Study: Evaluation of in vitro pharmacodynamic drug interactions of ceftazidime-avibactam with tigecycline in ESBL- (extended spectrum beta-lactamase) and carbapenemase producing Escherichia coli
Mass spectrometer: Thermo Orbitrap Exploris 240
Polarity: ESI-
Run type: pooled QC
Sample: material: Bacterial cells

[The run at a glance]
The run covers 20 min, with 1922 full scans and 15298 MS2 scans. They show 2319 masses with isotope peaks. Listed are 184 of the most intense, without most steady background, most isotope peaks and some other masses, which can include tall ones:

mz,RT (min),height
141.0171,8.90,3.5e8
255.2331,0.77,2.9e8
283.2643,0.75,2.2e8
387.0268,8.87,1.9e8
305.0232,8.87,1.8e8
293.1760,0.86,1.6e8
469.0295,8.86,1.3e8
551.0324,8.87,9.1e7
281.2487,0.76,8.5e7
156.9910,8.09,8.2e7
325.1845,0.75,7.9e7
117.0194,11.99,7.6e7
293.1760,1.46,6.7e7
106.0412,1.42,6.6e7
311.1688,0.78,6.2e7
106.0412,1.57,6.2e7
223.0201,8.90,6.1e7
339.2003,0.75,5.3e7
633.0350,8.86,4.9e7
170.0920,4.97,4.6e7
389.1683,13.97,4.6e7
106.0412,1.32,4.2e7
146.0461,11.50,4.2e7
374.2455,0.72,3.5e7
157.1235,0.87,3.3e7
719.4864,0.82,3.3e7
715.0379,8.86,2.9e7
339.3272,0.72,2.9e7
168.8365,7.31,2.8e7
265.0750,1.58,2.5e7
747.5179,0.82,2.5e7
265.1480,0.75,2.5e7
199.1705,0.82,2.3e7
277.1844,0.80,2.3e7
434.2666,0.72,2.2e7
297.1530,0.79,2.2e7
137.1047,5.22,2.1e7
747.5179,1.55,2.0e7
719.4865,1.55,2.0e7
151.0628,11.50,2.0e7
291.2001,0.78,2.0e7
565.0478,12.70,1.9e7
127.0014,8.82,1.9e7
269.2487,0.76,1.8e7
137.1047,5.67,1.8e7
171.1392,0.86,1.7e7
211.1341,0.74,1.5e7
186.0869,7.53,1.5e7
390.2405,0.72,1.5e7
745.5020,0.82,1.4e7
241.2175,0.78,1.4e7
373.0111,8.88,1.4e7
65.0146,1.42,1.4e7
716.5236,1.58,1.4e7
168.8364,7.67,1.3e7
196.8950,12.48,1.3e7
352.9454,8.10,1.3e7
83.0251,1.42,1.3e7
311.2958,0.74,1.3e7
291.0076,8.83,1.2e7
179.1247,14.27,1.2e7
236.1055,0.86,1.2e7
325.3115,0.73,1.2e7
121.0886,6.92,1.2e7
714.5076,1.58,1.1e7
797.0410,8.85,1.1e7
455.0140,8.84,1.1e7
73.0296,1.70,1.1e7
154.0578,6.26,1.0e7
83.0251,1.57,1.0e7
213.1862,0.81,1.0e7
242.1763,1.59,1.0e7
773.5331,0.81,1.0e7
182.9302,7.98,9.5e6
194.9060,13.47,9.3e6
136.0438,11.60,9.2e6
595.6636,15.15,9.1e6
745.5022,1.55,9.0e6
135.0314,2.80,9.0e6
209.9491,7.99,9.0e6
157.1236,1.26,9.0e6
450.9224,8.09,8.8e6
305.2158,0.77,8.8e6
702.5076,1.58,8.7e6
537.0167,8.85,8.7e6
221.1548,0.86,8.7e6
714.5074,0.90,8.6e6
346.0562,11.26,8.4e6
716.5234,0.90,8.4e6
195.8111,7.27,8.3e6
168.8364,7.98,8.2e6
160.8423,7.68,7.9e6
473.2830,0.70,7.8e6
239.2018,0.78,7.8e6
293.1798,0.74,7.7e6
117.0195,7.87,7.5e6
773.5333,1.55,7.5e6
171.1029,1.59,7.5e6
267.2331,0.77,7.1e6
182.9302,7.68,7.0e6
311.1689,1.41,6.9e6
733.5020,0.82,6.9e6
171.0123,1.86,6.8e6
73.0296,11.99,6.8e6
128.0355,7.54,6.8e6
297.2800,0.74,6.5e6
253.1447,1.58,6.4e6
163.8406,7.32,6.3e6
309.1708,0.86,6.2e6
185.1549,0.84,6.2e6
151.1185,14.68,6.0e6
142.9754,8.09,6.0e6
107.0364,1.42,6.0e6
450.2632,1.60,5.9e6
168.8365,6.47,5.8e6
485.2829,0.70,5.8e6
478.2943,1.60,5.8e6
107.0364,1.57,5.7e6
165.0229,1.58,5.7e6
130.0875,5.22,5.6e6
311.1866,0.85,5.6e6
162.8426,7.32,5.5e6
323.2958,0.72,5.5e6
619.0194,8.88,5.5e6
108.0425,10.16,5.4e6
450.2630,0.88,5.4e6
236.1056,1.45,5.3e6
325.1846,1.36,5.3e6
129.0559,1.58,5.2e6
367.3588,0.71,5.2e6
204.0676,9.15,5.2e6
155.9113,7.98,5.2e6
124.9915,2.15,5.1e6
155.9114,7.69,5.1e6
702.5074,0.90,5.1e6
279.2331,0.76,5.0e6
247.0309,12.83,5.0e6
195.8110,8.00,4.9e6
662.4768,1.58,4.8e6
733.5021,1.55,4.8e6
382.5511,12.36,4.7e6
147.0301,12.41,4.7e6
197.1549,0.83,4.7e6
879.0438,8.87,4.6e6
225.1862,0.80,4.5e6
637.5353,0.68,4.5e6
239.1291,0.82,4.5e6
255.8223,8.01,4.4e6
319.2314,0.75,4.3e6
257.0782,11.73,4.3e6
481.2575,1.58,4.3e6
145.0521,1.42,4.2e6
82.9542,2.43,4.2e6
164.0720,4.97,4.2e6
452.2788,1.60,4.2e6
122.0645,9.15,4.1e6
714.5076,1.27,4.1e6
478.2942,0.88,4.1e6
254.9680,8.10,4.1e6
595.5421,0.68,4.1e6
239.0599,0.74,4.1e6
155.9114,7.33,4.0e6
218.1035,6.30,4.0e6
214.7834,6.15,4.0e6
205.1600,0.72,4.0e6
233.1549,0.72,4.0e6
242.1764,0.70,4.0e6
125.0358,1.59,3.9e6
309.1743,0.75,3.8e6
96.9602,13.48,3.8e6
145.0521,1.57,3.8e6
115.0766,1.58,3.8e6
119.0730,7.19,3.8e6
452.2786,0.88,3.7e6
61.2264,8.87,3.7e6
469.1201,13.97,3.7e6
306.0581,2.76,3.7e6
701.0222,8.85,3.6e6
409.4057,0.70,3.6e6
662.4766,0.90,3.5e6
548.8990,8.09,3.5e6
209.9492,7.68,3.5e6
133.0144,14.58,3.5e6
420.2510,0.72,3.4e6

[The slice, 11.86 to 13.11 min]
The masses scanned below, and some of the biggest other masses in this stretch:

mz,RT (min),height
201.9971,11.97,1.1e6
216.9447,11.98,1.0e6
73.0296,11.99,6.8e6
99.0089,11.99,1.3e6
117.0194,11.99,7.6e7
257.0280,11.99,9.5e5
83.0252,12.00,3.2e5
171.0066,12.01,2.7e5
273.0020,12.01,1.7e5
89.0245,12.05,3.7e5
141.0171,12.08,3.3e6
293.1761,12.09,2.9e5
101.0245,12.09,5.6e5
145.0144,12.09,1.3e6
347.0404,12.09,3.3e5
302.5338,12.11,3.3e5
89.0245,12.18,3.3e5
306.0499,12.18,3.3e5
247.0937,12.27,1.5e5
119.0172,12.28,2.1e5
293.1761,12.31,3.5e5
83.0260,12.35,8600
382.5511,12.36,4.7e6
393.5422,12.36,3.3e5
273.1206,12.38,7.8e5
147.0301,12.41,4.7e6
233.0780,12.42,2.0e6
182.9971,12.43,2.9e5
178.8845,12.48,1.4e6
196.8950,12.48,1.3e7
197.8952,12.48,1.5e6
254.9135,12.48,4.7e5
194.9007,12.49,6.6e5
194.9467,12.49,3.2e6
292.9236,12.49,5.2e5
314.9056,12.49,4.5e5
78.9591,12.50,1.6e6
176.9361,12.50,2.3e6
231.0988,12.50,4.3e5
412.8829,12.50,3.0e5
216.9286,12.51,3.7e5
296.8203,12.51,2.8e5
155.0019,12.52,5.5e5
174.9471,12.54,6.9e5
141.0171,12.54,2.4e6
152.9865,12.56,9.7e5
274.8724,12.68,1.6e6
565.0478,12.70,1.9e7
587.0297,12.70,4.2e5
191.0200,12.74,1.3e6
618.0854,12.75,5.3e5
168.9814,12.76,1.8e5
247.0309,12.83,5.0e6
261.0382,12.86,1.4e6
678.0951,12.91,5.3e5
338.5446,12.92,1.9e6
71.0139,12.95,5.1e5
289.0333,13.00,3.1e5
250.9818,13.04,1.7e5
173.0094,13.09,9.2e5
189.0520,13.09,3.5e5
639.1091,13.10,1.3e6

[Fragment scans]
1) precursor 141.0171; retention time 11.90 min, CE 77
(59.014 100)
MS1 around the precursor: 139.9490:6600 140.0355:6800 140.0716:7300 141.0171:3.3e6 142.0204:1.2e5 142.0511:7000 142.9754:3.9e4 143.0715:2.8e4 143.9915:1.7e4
Tentative composition C4H6NaO4-. This ion alone may not settle the call. Estimated probability 0.86.
Assigned peaks: 59.014 C2H3O2- (C2H3NaO2 lost)

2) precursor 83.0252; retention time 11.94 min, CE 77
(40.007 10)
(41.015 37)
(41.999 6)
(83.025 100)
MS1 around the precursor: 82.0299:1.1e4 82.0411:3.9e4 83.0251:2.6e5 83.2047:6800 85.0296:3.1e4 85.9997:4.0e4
Likely formula C3H4N2O ([M-H]-, ion C3H3N2O-). Estimated probability 0.98.
Candidates for C3H4N2O [M-H]-, with the chance of each: N-cyanoacetamide, CC(=O)NC#N: 32%; something else: 68%
Assigned peaks: 83.025 C3H3N2O- (precursor); 41.999 CNO- (C2H3N lost)

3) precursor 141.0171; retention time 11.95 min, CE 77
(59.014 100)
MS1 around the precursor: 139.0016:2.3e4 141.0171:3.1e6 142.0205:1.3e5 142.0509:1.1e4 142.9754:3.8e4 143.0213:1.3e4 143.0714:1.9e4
Tentative composition C4H6NaO4-. This ion alone may not settle the call. Estimated probability 0.88.
Assigned peaks: 59.014 C2H3O2- (C2H3NaO2 lost)

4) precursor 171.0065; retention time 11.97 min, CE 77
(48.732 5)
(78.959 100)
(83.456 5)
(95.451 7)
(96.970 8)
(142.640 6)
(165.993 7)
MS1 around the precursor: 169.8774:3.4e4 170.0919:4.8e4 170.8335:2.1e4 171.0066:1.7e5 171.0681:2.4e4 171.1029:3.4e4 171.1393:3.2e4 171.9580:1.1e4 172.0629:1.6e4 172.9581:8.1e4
Likely formula C3H9O6P ([M-H]-, ion C3H8O6P-). Estimated probability 0.97.
Candidates for C3H9O6P [M-H]-, with the chance of each: Glycerol 3-phosphate, O=P(O)(O)OCC(O)CO: 39%; Glycerol 2-phosphate, O=P(O)(O)OC(CO)CO: 25%; 1,1-dihydroxypropan-2-yl dihydrogen phosphate, CC(OP(=O)(O)O)C(O)O: 8%; something else: 28%
Assigned peaks: 96.970 H2O4P- (C3H6O2 lost); 78.959 O3P- (C3H8O3 lost)

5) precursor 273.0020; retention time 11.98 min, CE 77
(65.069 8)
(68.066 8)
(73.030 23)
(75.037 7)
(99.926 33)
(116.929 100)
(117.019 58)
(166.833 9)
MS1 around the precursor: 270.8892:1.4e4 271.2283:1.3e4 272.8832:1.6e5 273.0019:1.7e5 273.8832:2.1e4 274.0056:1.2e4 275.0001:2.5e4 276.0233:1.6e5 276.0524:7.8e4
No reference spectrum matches. No formula scored well.

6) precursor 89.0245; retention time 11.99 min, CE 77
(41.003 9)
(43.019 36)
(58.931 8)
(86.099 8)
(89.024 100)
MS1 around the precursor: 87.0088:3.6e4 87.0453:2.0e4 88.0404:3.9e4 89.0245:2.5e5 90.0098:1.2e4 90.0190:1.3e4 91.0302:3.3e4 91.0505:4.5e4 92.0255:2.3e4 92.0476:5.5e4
Composition C3H5O3-; not identified further. May be an in-source fragment. Estimated probability 1.00.
Assigned peaks: 89.024 C3H5O3- (precursor); 43.019 C2H3O- (CH2O2 lost); 41.003 C2HO- (CH4O2 lost)

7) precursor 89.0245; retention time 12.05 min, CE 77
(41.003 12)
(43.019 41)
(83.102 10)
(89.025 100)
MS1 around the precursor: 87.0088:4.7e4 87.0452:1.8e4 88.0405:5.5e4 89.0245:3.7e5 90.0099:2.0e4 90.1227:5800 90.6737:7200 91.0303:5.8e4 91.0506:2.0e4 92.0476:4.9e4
Composition C3H5O3-; not identified further. May be an in-source fragment. Estimated probability 1.00.
Assigned peaks: 89.025 C3H5O3- (precursor); 43.019 C2H3O- (CH2O2 lost); 41.003 C2HO- (CH4O2 lost)

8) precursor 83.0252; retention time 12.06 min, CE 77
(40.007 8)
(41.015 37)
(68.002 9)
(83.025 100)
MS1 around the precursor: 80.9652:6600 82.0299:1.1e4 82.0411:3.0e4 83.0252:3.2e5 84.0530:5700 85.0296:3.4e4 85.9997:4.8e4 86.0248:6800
Likely formula C3H4N2O ([M-H]-, ion C3H3N2O-). Estimated probability 0.99.
Candidates for C3H4N2O [M-H]-, with the chance of each: N-cyanoacetamide, CC(=O)NC#N: 43%; something else: 57%
Assigned peaks: 83.025 C3H3N2O- (precursor); 68.002 C2N2O-•

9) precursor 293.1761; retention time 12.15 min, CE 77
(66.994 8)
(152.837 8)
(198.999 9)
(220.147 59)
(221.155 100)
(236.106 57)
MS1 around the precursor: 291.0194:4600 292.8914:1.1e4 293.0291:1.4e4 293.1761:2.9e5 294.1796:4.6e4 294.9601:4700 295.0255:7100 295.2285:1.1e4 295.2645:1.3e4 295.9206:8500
Precursor ion composition C17H25O4-; no structure assigned.
Assigned peaks: 236.106 C13H16O4-•; 221.155 C14H21O2- (C3H4O2 lost); 220.147 C14H20O2-•

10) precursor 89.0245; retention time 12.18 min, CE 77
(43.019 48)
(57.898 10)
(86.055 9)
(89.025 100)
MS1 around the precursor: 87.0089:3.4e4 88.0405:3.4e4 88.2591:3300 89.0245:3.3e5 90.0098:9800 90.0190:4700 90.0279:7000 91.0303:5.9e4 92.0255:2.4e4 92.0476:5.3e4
Composition C3H5O3-; not identified further. Estimated probability 1.00.
Assigned peaks: 89.025 C3H5O3- (precursor); 43.019 C2H3O- (CH2O2 lost)

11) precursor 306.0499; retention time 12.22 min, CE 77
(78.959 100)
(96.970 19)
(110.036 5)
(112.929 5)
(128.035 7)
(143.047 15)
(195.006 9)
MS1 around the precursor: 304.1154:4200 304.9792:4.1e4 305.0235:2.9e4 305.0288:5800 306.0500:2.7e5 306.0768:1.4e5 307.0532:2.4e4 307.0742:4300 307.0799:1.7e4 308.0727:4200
[M-H]- of C9H14N3O7P: 2'-deoxycytidine 5'-monophosphate, Nc1ccn(C2CC(O)C(COP(=O)(O)O)O2)c(=O)n1. Estimated probability 0.93. Class: Pyrimidine nucleotides.
Candidates for C9H14N3O7P [M-H]-, with the chance of each: 2'-deoxycytidine 5'-monophosphate, Nc1ccn(C2CC(O)C(COP(=O)(O)O)O2)c(=O)n1: 93%; something else: 7%
Assigned peaks: 195.006 C5H8O6P-; 143.047 C5H7N2O3-; 128.035 C5H6NO3-; 110.036 C4H4N3O-; 96.970 H2O4P- dihydrogen phosphate; 78.959 O3P- metaphosphate

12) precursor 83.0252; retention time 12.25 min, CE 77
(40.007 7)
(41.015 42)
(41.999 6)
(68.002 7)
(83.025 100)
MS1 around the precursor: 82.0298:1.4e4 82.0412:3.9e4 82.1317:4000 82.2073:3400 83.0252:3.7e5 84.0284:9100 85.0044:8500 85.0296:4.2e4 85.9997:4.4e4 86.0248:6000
Likely formula C3H4N2O ([M-H]-, ion C3H3N2O-). Estimated probability 0.99.
Candidates for C3H4N2O [M-H]-, with the chance of each: N-cyanoacetamide, CC(=O)NC#N: 43%; something else: 57%
Assigned peaks: 83.025 C3H3N2O- (precursor); 68.002 C2N2O-•; 41.999 CNO- (C2H3N lost)

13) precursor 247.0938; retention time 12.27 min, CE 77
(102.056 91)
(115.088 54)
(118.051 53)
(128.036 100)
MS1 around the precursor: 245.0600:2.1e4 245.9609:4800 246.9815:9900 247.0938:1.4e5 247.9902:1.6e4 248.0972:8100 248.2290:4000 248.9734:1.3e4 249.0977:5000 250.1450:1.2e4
Composition C9H15N2O6-; not identified further. Estimated probability 1.00. Class: Carboxylic acids and derivatives.
Assigned peaks: 128.036 C5H6NO3-; 118.051 C4H8NO3-; 115.088 C5H11N2O-; 102.056 C4H8NO2-

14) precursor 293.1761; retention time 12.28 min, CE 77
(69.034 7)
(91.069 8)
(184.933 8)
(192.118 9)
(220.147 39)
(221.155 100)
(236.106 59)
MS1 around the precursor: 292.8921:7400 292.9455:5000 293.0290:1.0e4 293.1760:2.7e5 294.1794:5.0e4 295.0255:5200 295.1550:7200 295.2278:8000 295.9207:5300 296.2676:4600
Precursor ion composition C17H25O4-; no structure assigned.
Assigned peaks: 236.106 C13H16O4-•; 221.155 C14H21O2- (C3H4O2 lost); 220.147 C14H20O2-•; 69.034 C4H5O-

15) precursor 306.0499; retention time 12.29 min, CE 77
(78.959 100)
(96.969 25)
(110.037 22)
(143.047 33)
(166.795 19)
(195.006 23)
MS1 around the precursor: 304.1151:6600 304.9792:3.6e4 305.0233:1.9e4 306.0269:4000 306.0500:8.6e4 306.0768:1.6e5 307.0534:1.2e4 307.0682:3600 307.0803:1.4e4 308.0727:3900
Composition C9H13N3O7P-; not identified further. Estimated probability 1.00. Class: Pyrimidine nucleotides.
Assigned peaks: 195.006 C5H8O6P-; 143.047 C5H7N2O3-; 96.969 H2O4P-; 78.959 O3P-

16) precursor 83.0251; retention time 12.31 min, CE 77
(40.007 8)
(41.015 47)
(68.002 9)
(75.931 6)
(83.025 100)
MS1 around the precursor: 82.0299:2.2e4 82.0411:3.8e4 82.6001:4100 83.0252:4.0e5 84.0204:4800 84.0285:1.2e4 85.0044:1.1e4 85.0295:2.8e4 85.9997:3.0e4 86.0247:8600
Likely formula C3H4N2O ([M-H]-, ion C3H3N2O-). Estimated probability 0.99.
Candidates for C3H4N2O [M-H]-, with the chance of each: N-cyanoacetamide, CC(=O)NC#N: 43%; something else: 57%
Assigned peaks: 83.025 C3H3N2O- (precursor); 68.002 C2N2O-•

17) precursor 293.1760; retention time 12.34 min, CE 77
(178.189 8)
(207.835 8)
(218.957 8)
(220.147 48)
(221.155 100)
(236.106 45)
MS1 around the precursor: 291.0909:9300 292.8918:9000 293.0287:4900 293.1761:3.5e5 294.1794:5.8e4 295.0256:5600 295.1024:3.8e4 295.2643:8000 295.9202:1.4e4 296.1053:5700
Formula only (level 4): ion C17H25O4-; adduct uncertain.
Assigned peaks: 236.106 C13H16O4-•; 221.155 C14H21O2- (C3H4O2 lost); 220.147 C14H20O2-•

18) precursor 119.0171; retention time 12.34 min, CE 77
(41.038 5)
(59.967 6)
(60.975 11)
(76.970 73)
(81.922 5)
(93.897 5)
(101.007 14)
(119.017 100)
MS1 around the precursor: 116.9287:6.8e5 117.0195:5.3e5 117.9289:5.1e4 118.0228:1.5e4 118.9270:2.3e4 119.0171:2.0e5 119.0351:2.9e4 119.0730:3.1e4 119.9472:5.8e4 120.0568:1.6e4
Tentative composition C4H7O2S-. Estimated probability 0.51. Class: Sulfonyls.
Assigned peaks: 119.017 C4H7O2S- (precursor); 101.007 C4H5OS- (H2O lost); 76.970 CHO2S- (C3H6 lost); 60.975 CHOS- (C3H6O lost)

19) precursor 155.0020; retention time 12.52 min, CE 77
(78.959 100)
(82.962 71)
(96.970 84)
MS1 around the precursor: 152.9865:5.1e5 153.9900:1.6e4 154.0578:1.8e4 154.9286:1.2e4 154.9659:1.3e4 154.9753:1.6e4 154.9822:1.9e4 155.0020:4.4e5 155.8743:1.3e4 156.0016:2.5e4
Reads as inorganic or metal-containing ion. Estimated probability 0.80.

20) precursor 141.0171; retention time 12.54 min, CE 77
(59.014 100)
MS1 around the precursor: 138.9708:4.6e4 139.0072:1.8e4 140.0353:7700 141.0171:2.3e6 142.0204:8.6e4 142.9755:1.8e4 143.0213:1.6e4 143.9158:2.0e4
Tentative composition C4H6NaO4-. This ion alone may not settle the call. Estimated probability 0.89.
Assigned peaks: 59.014 C2H3O2- (C2H3NaO2 lost)

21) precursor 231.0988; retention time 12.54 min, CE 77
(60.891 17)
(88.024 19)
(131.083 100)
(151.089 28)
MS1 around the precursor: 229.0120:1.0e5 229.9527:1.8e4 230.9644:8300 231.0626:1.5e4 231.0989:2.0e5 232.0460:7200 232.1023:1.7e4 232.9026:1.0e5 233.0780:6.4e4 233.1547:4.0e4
[M-H]- of C9H16N2O5; best candidate, uncertain: N2-Succinyl-ornithine, NCCCC(NC(=O)CCC(=O)O)C(=O)O. Estimated probability 0.56. Class: Carboxylic acids and derivatives.
Candidates for C9H16N2O5 [M-H]-, with the chance of each: N2-Succinyl-ornithine, NCCCC(NC(=O)CCC(=O)O)C(=O)O: 56%; N-(3-carboxypropyl)glutamine, NC(=O)CCC(NCCCC(=O)O)C(=O)O: 3%; something else: 41%
Assigned peaks: 131.083 C5H11N2O2-

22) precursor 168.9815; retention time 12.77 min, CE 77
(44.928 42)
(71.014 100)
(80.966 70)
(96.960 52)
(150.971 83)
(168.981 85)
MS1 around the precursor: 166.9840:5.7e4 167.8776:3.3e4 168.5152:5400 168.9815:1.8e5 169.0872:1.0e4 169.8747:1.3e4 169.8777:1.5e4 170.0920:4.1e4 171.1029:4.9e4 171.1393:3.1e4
Composition C3H5O6S-; not identified further. Estimated probability 1.00.
Assigned peaks: 168.981 C3H5O6S- (precursor); 150.971 C3H3O5S- (H2O lost); 96.960 HO4S- (C3H4O2 lost); 80.966 HO3S- (C3H4O3 lost); 71.014 C3H3O2- (H2O4S lost)

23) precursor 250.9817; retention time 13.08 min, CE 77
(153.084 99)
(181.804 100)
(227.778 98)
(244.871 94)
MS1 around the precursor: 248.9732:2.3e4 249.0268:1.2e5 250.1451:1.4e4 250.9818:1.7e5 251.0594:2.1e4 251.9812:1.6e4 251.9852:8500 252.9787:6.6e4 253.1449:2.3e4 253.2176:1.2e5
Reads as inorganic or metal-containing ion. Estimated probability 0.65.

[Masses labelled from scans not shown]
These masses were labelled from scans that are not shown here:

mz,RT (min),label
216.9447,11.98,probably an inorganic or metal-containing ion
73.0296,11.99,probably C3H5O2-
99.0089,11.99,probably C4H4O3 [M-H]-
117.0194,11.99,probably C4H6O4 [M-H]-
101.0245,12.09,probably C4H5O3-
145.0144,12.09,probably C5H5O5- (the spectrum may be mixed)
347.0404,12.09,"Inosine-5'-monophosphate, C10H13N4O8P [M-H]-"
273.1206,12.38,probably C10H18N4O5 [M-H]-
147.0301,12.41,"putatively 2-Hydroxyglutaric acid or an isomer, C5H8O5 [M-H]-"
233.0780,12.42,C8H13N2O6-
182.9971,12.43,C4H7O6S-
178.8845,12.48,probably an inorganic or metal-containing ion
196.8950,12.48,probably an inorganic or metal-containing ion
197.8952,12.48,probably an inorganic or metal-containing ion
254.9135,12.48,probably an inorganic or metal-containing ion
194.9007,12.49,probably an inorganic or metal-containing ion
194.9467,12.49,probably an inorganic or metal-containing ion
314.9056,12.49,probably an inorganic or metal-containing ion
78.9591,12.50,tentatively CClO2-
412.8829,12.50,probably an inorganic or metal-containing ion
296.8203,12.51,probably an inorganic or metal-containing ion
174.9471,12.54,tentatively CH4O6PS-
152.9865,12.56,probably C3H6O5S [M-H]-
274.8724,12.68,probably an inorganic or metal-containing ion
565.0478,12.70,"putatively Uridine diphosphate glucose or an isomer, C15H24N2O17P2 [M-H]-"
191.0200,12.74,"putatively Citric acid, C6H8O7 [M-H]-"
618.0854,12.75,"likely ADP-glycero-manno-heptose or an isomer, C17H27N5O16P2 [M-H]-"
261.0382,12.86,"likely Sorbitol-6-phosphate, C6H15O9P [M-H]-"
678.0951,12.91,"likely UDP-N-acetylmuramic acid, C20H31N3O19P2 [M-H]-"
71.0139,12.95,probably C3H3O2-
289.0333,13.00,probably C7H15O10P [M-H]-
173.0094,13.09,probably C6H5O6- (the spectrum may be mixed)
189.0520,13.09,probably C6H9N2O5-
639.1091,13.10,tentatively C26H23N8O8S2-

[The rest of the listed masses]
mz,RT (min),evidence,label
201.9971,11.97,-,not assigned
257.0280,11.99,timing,probably [2M+Na-2H]- of the molecule that gives 117.0194 (C4H6O4)
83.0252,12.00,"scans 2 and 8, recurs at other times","probably C3H4N2O [M-H]- (perhaps background, or a peak's tail)"
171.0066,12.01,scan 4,probably C3H9O6P [M-H]-
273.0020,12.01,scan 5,not assigned
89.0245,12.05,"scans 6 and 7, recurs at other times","C3H5O3- (perhaps background, or a peak's tail)"
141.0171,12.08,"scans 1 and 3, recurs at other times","tentatively C4H6NaO4- (perhaps background, or a peak's tail)"
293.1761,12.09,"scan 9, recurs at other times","C17H25O4- (perhaps background, or a peak's tail)"
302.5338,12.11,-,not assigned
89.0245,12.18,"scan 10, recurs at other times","C3H5O3- (perhaps background, or a peak's tail)"
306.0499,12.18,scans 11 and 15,"2'-deoxycytidine 5'-monophosphate, C9H14N3O7P [M-H]-"
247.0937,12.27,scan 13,C9H15N2O6-
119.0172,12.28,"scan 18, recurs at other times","tentatively C4H7O2S- (perhaps background, or a peak's tail)"
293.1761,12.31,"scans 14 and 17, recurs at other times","C17H25O4- (perhaps background, or a peak's tail)"
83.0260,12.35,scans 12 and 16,probably C3H4N2O [M-H]-
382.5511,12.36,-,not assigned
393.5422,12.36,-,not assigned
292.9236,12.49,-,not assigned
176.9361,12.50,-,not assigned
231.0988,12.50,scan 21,"tentatively N2-Succinyl-ornithine, C9H16N2O5 [M-H]-"
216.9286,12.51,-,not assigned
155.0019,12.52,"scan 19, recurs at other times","probably an inorganic or metal-containing ion (perhaps background, or a peak's tail)"
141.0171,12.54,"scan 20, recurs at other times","tentatively C4H6NaO4- (perhaps background, or a peak's tail)"
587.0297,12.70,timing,probably [M+Na-2H]- of the molecule that gives 565.0478 (putatively Uridine diphosphate glucose or an isomer)
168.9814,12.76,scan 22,C3H5O6S-
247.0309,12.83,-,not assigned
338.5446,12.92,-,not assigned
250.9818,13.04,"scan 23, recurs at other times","probably an inorganic or metal-containing ion (perhaps background, or a peak's tail)"

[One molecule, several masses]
- At 11.99 min, 2 masses probably come from one molecule, C4H6O4: 117.0194 [M-H]- and 257.0280 [2M+Na-2H]-.
- At 12.70 min, 2 masses probably come from one molecule, putatively Uridine diphosphate glucose or an isomer (C15H24N2O17P2): 565.0478 [M-H]- and 587.0297 [M+Na-2H]-.